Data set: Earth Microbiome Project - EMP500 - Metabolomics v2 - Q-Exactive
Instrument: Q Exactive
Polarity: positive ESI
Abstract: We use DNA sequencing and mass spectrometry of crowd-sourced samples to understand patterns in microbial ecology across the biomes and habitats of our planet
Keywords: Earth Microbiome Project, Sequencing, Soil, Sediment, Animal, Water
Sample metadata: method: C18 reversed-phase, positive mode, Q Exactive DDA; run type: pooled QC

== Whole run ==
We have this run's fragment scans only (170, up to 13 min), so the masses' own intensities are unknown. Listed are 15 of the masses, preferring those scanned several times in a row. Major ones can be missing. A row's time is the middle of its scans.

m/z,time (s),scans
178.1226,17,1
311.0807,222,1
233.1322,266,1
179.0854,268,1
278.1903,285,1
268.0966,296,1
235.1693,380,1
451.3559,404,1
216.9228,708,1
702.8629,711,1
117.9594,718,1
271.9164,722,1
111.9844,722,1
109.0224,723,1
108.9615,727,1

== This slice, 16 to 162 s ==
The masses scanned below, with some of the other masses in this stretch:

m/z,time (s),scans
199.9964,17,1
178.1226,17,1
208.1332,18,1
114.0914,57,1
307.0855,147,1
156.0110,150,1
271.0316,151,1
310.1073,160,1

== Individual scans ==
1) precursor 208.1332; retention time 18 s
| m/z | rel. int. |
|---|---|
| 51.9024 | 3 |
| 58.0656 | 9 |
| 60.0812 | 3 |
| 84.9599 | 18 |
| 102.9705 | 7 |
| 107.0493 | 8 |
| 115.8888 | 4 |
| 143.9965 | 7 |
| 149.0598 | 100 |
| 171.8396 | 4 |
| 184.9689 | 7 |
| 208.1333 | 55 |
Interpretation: The ion is C12H18NO2+. (p = 1.00).
Annotated peaks:
  58.0656 = C3H8N+
  107.0493 = C7H7O+
  149.0598 = C9H9O2+
  208.1333 = precursor

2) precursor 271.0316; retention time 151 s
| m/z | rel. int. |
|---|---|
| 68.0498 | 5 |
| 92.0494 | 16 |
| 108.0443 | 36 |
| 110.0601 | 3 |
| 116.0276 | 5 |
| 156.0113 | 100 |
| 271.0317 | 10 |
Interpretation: Neutral formula C9H10N4O2S2 ([M+H]+); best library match sulfamethizole, SMILES c1(NS(=O)(=O)c2ccc(N)cc2)nnc(C)s1.
Annotated peaks:
  68.0498 = C4H6N+
  92.0494 = C6H6N+
  108.0443 = C6H6NO+
  110.0601 = C6H8NO+
  116.0276 = C3H6N3S+
  156.0113 = C6H6NO2S+
  271.0317 = precursor

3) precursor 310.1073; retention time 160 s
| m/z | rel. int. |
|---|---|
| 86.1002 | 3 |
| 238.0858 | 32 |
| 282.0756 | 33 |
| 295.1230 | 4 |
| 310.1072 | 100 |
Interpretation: C18H16NO4+; most likely C18H15NO4 as [M+H]+. No structure assigned. (p = 0.94).
Possible structures for C18H15NO4 [M+H]+ (probability):
  0.18 ethyl 4-(1,3-dioxo-4H-isoquinolin-2-yl)benzoate, CCOC(=O)c1ccc(N2C(=O)Cc3ccccc3C2=O)cc1
  0.82 not listed
Annotated peaks:
  238.0858 = C15H12NO2+
  282.0756 = C16H12NO4+
  310.1072 = precursor

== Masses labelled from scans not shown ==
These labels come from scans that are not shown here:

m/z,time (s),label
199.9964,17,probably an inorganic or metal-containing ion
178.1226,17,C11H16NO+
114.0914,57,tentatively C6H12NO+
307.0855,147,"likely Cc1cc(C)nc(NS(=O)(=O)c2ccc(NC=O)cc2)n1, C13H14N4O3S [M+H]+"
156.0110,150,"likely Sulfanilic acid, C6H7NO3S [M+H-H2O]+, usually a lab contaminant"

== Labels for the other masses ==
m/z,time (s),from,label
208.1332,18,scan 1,C12H18NO2+
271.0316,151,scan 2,"putatively sulfamethizole, C9H10N4O2S2 [M+H]+, often an added standard"
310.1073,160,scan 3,probably C18H15NO4 [M+H]+